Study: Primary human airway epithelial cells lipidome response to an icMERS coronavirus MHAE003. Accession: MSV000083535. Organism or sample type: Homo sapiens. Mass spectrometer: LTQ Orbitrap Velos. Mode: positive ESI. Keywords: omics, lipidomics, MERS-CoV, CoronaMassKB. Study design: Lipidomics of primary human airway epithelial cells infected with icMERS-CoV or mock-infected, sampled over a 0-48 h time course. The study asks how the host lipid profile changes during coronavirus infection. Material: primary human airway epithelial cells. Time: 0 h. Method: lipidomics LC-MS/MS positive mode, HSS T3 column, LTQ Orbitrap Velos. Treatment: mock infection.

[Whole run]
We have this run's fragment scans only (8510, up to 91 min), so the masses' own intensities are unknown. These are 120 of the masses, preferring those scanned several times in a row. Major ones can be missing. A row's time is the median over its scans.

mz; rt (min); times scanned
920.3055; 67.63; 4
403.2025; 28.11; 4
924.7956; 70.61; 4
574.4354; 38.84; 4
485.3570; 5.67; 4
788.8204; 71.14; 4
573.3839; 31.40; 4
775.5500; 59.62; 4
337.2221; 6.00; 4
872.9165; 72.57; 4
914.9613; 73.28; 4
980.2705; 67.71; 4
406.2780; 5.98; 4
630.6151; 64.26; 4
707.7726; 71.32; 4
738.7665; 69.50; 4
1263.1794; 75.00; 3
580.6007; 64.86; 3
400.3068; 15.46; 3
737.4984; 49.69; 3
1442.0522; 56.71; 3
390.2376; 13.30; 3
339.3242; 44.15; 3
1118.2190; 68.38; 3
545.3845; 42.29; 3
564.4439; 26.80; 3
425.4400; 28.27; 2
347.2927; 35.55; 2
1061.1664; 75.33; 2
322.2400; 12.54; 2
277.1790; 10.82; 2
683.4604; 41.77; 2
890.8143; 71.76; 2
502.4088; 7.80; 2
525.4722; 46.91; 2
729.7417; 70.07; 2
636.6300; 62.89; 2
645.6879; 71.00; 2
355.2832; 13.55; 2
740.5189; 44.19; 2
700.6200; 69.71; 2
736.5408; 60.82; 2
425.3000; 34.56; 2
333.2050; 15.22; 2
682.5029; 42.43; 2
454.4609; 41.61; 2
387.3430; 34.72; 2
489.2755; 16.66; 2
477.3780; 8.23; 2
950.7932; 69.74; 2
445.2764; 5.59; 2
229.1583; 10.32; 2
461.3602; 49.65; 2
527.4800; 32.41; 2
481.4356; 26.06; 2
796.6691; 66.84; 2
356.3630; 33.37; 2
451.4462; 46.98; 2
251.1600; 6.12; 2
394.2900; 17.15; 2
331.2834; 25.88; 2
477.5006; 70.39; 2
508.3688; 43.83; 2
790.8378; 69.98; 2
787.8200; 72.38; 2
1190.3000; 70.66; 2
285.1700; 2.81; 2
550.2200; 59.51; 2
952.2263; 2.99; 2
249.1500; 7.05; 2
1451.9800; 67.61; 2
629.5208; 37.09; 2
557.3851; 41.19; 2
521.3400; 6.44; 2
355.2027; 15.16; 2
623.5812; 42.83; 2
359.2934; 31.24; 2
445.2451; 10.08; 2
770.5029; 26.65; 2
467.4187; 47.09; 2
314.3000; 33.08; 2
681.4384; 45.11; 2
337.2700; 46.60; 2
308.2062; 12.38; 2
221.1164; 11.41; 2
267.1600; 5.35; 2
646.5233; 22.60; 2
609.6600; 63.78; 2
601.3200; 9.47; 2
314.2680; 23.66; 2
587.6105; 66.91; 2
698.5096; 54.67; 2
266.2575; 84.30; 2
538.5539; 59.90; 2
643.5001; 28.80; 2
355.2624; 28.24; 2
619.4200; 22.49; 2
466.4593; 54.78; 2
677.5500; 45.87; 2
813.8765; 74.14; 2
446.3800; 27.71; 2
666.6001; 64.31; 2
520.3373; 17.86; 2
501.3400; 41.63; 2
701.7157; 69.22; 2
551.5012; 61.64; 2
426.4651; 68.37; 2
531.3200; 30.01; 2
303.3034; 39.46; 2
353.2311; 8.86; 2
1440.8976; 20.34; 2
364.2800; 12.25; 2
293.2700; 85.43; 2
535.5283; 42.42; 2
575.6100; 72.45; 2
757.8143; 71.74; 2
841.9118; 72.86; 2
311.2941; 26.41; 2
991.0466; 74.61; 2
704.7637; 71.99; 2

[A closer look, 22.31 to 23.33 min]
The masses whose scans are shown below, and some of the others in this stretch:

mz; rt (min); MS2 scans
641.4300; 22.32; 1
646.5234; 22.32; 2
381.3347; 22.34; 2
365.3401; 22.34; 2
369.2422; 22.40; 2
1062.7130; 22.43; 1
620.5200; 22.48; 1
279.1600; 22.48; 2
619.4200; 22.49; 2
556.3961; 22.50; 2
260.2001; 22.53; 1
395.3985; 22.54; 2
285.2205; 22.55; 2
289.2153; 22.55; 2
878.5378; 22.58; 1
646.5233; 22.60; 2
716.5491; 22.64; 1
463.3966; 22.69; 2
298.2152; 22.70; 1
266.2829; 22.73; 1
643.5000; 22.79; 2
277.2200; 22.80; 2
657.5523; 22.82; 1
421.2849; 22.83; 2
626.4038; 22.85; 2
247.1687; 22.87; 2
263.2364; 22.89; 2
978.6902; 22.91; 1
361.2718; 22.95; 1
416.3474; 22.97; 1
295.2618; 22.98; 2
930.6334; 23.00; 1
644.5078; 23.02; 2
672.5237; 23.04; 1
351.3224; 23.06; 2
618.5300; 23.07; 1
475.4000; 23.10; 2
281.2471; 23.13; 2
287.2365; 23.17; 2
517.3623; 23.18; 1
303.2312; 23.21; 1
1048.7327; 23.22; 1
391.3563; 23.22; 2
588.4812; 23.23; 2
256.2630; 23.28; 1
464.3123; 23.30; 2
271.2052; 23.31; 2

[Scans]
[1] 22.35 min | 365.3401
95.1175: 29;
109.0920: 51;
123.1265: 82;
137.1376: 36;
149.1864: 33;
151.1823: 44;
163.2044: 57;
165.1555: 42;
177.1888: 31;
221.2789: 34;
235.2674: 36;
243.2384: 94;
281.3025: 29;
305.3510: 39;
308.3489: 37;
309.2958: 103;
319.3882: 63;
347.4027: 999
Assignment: Best ion formula, uncertain: C24H45O2+. This scan alone may not settle the call. Some main peaks are unassigned, so the spectrum may be mixed.

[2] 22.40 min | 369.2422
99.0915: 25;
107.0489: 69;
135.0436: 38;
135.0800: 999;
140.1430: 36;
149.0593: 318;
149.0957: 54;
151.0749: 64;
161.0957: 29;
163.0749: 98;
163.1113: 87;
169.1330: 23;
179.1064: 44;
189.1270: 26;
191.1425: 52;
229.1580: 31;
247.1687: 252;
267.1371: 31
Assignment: Ion C24H33O3+, likely [M+H]+ of C24H32O3; structure open.
Annotated peaks:
247.1687 = C16H23O2+ (loss of C8H10O)
191.1425 = C13H19O+ (loss of C11H14O2)
179.1064 = C11H15O2+ (loss of C13H18O)
163.1113 = C11H15O+
163.0749 = C10H11O2+
151.0749 = C9H11O2+
149.0957 = C10H13O+
149.0593 = C9H9O2+
135.0800 = C9H11O+
107.0489 = C7H7O+

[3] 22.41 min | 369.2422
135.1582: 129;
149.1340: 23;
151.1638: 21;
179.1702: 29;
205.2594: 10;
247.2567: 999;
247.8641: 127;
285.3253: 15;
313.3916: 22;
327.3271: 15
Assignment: Composition C24H33O3+; not identified further. This scan alone may not settle the call. Some main peaks are unassigned, so the spectrum may be mixed.

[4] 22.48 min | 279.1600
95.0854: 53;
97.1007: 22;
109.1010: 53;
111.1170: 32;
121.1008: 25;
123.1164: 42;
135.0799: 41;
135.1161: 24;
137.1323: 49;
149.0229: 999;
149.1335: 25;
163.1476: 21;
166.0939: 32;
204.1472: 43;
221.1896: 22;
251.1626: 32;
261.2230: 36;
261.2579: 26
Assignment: Ion C16H23O4+, likely [M+H]+ of C16H22O4; structure open. Likely class: Benzene and substituted derivatives. This scan alone may not settle the call.
Annotated peaks:
149.0229 = C8H5O3+ (loss of C8H18O)
137.1323 = C10H17+ (loss of C6H6O4)
135.0799 = C9H11O+ (loss of C7H12O3)
123.1164 = C9H15+ (loss of C7H8O4)
109.1010 = C8H13+ (loss of C8H10O4)
95.0854 = C7H11+ (loss of C9H12O4)

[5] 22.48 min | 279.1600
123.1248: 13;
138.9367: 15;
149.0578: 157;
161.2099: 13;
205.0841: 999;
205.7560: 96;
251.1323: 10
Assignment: Best ion formula, uncertain: C16H23O4+. This scan alone may not settle the call.
Annotated peaks:
205.0841 = C12H13O3+ (loss of C4H10O)

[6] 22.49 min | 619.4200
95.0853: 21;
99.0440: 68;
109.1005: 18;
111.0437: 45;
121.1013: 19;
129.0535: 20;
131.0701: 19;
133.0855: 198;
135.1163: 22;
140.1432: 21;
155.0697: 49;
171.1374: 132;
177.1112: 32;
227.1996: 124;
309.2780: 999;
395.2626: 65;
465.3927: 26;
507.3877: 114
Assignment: Candidate ion formulas, none certain: C36H59O8+ 0.28.

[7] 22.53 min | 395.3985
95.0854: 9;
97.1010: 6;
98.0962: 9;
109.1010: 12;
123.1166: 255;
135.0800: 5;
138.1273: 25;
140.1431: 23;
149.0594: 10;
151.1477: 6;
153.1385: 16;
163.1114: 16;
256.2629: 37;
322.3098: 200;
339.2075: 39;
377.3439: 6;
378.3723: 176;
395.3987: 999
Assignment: [M+H]+ of C25H50N2O; a weak lead is N-(2,2,6,6-tetramethylpiperidin-4-yl)hexadecanamide, CCCCCCCCCCCCCCCC(=O)NC1CC(C)(C)NC(C)(C)C1 or something close to it.
Annotated peaks:
395.3987 = C25H51N2O+ precursor
378.3723 = C25H48NO+ (loss of NH3)
322.3098 = C21H40NO+ (loss of C4H11N)
256.2629 = C16H34NO+ (loss of C9H17N)
163.1114 = C11H15O+
153.1385 = C9H17N2+
140.1431 = C9H18N+
138.1273 = C9H16N+
123.1166 = C9H15+
109.1010 = C8H13+

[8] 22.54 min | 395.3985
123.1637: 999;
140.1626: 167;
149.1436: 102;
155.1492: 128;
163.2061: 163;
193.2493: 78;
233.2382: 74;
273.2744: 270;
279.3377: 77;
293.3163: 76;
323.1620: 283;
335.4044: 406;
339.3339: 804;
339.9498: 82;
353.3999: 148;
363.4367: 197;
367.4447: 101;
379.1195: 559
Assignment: Composition C25H51N2O+; not identified further. This scan alone may not settle the call. Some main peaks are unassigned, so the spectrum may be mixed.

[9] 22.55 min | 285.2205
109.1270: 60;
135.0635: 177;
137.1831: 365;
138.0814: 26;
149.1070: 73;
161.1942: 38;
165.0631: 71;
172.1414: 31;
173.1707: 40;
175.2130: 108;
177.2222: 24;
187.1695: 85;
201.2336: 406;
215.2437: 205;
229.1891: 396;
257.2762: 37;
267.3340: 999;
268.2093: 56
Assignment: Composition C20H29O+; not identified further. This scan alone may not settle the call. Some main peaks are unassigned, so the spectrum may be mixed.

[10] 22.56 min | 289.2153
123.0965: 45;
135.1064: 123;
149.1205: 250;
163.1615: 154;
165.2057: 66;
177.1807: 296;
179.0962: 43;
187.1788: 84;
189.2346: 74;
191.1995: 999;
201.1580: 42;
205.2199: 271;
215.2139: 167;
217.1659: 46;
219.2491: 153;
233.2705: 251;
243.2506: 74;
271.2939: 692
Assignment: Composition C19H29O2+; not identified further. This scan alone may not settle the call. Some main peaks are unassigned, so the spectrum may be mixed.

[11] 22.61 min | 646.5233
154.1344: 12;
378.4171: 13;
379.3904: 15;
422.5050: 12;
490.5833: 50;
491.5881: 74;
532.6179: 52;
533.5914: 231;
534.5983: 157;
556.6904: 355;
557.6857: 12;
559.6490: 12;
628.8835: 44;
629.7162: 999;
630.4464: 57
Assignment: Likely inorganic or metal-containing ion. This scan alone may not settle the call.

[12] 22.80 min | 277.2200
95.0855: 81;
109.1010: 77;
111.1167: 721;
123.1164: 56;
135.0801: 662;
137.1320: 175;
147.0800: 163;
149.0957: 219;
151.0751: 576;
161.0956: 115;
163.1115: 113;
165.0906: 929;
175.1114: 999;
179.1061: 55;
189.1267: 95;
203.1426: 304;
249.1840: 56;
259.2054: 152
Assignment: Unassigned.

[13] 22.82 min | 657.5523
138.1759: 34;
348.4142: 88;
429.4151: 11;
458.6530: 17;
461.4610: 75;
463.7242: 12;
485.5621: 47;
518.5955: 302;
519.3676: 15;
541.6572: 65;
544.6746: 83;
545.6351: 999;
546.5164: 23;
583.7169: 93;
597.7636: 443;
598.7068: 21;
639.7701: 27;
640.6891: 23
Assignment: Likely inorganic or metal-containing ion. This scan alone may not settle the call.

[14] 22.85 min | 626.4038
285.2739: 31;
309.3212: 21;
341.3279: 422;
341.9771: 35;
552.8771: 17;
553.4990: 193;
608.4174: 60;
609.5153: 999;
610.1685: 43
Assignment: Composition C37H56NO7+; not identified further. This scan alone may not settle the call. Some main peaks are unassigned, so the spectrum may be mixed.

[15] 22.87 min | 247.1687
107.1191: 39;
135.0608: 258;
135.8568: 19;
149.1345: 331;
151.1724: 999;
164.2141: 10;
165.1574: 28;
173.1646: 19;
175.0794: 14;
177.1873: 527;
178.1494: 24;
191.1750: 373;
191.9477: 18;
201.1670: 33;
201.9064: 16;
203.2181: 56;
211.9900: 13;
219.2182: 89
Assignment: Composition C16H23O2+; not identified further. This scan alone may not settle the call. Some main peaks are unassigned, so the spectrum may be mixed.

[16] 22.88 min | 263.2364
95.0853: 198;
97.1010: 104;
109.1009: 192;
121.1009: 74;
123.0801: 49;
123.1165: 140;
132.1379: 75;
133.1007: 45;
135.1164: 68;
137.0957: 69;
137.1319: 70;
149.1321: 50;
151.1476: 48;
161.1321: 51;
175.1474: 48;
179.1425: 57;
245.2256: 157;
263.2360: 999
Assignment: Ion C18H31O+, likely [M+H-H2O]+ of C18H32O2; structure open. Likely class: Fatty Acyls.
Annotated peaks:
263.2360 = C18H31O+ precursor
245.2256 = C18H29+ (loss of H2O)
179.1425 = C12H19O+ (loss of C6H12)
175.1474 = C13H19+ (loss of C5H12O)
161.1321 = C12H17+ (loss of C6H14O)
151.1476 = C11H19+ (loss of C7H12O)
149.1321 = C11H17+ (loss of C7H14O)
137.1319 = C10H17+ (loss of C8H14O)
137.0957 = C9H13O+ (loss of C9H18)
135.1164 = C10H15+ (loss of C8H16O)
133.1007 = C10H13+ (loss of C8H18O)
123.1165 = C9H15+ (loss of C9H16O)
123.0801 = C8H11O+ (loss of C10H20)
121.1009 = C9H13+ (loss of C9H18O)
109.1009 = C8H13+ (loss of C10H18O)
97.1010 = C7H13+ (loss of C11H18O)
95.0853 = C7H11+ (loss of C11H20O)

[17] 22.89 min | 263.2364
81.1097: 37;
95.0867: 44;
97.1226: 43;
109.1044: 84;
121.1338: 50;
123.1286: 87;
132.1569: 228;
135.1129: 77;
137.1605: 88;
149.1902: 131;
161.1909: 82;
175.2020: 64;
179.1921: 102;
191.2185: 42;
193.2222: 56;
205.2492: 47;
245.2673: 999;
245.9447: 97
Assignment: Best ion formula, uncertain: C18H31O+. This scan alone may not settle the call. Some main peaks are unassigned, so the spectrum may be mixed.

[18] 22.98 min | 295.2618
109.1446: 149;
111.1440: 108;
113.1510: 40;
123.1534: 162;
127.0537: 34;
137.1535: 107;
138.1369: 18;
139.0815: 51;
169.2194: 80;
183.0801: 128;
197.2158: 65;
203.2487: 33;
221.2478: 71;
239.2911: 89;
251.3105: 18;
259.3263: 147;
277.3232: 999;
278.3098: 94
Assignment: Best ion formula, uncertain: C19H35O2+. This scan alone may not settle the call. Some main peaks are unassigned, so the spectrum may be mixed.

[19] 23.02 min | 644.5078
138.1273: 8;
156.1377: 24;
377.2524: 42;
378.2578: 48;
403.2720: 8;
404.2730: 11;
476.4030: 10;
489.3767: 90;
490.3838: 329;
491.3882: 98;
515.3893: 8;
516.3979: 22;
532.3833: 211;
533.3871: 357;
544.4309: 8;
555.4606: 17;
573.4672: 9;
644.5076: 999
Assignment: Likely inorganic or metal-containing ion. This scan alone may not settle the call.

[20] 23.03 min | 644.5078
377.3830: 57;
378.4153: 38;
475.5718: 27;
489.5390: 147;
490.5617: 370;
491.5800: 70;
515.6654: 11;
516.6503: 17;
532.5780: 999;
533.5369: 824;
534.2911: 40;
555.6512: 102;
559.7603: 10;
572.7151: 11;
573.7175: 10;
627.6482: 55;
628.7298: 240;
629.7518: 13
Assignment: Likely inorganic or metal-containing ion.

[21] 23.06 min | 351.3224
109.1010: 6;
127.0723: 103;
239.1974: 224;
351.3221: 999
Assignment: Ion C19H39N6+, likely [M+H]+ of C19H38N6; structure open.
Ranked candidates for C19H38N6 [M+H]+:
CC(C)(C)CC(C)(C)Nc1nc(N)nc(NC(C)(C)CC(C)(C)C)n1 (in silico): 0.18
something else: 0.82
Annotated peaks:
351.3221 = C19H39N6+ precursor
239.1974 = C11H23N6+ (loss of C8H16)

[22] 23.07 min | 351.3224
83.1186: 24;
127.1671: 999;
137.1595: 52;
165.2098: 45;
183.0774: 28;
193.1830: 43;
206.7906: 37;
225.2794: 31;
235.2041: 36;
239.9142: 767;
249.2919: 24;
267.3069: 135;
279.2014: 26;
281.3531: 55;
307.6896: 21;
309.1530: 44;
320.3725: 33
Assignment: Best ion formula, uncertain: C19H39N6+. This scan alone may not settle the call. Some main peaks are unassigned, so the spectrum may be mixed.

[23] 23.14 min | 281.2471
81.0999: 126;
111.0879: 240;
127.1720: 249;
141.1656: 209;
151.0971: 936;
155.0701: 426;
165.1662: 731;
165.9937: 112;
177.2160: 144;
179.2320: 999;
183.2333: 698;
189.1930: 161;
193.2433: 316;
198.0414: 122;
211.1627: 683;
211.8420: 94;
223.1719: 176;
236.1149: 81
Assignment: Composition C18H33O2+; not identified further. This scan alone may not settle the call. Some main peaks are unassigned, so the spectrum may be mixed.

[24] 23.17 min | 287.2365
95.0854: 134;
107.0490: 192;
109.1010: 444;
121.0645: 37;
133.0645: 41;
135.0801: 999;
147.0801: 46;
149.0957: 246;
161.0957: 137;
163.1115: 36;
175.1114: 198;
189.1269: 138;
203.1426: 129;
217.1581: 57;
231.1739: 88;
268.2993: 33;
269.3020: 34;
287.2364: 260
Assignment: Ion C20H31O+, likely [M+H]+ of C20H30O; structure open.
Annotated peaks:
287.2364 = C20H31O+ precursor
231.1739 = C16H23O+ (loss of C4H8)
217.1581 = C15H21O+ (loss of C5H10)
203.1426 = C14H19O+ (loss of C6H12)
189.1269 = C13H17O+ (loss of C7H14)
175.1114 = C12H15O+ (loss of C8H16)
161.0957 = C11H13O+ (loss of C9H18)
149.0957 = C10H13O+ (loss of C10H18)
147.0801 = C10H11O+ (loss of C10H20)
135.0801 = C9H11O+ (loss of C11H20)
133.0645 = C9H9O+ (loss of C11H22)
109.1010 = C8H13+ (loss of C12H18O)
107.0490 = C7H7O+ (loss of C13H24)
95.0854 = C7H11+ (loss of C13H20O)

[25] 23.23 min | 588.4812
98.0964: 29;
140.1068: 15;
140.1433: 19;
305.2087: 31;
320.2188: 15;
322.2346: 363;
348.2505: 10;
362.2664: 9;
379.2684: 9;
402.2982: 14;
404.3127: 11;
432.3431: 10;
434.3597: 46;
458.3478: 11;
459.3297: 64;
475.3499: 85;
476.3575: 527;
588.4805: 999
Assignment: Candidate ion formulas, none certain: C33H66NO7+ 0.87. Assuming C33H66NO7+: assigned product ions: 476.3575 C25H50NO7+, 459.3297 C25H47O7+, 305.2087 C19H29O3+.

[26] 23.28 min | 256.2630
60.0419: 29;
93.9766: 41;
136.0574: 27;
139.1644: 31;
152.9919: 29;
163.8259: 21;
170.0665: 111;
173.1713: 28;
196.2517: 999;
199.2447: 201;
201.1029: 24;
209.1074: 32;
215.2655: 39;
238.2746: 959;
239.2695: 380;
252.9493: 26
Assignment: Best ion formula, uncertain: C16H34NO+. This scan alone may not settle the call. Some main peaks are unassigned, so the spectrum may be mixed.

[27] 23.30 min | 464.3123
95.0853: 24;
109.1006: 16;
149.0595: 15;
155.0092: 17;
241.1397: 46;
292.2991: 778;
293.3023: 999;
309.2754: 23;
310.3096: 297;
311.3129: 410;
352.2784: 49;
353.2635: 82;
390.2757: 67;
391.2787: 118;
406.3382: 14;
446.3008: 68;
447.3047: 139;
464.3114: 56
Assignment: Composition C23H47NO6P+; not identified further. This scan alone may not settle the call.

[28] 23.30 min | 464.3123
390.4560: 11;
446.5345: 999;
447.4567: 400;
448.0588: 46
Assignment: Composition C23H47NO6P+; not identified further. This scan alone may not settle the call. Some main peaks are unassigned, so the spectrum may be mixed.

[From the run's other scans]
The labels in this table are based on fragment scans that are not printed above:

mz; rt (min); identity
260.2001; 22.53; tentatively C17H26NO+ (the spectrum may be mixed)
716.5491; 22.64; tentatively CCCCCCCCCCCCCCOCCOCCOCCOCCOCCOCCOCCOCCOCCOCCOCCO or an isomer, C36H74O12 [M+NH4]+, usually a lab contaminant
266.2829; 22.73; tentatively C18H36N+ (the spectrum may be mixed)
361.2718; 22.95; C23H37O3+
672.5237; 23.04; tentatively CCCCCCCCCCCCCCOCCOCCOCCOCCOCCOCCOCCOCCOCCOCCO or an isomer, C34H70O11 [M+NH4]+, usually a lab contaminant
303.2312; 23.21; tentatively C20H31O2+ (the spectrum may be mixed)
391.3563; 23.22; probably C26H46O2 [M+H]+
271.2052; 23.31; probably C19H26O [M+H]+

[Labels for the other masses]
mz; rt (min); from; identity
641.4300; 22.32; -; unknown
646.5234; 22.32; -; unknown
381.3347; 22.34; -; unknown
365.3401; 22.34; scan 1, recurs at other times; tentatively C24H45O2+ (the spectrum may be mixed) (perhaps background, or a peak's tail)
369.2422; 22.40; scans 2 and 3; probably C24H32O3 [M+H]+
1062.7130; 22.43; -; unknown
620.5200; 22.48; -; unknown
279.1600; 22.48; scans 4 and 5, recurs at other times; probably C16H22O4 [M+H]+ (perhaps background, or a peak's tail)
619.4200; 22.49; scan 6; unknown
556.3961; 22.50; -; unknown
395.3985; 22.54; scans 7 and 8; tentatively N-(2,2,6,6-tetramethylpiperidin-4-yl)hexadecanamide or an isomer, C25H50N2O [M+H]+, usually a lab contaminant
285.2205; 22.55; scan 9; probably C20H29O+ (the spectrum may be mixed)
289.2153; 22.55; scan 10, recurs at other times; probably C19H29O2+ (the spectrum may be mixed) (perhaps background, or a peak's tail)
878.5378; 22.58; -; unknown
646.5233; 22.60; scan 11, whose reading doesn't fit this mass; unknown
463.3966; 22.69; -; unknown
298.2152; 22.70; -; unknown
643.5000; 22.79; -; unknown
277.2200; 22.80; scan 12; unknown
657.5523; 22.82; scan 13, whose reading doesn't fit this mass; unknown
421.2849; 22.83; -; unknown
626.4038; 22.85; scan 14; probably C37H56NO7+ (the spectrum may be mixed)
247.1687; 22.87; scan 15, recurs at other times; probably C16H23O2+ (the spectrum may be mixed) (perhaps background, or a peak's tail)
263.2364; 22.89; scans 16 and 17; probably C18H32O2 [M+H-H2O]+
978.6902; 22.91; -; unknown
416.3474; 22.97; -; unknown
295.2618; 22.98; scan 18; tentatively C19H35O2+ (the spectrum may be mixed)
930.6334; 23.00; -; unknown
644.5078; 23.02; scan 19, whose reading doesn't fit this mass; unknown
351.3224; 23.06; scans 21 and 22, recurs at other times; probably C19H38N6 [M+H]+ (perhaps background, or a peak's tail)
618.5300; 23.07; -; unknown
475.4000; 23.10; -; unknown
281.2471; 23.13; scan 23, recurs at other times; probably C18H33O2+ (the spectrum may be mixed) (perhaps background, or a peak's tail)
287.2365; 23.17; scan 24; probably C20H30O [M+H]+
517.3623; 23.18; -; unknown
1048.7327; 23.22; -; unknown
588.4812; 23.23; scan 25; unknown
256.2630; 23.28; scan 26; tentatively C16H34NO+ (the spectrum may be mixed)
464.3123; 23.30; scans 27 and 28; probably C23H47NO6P+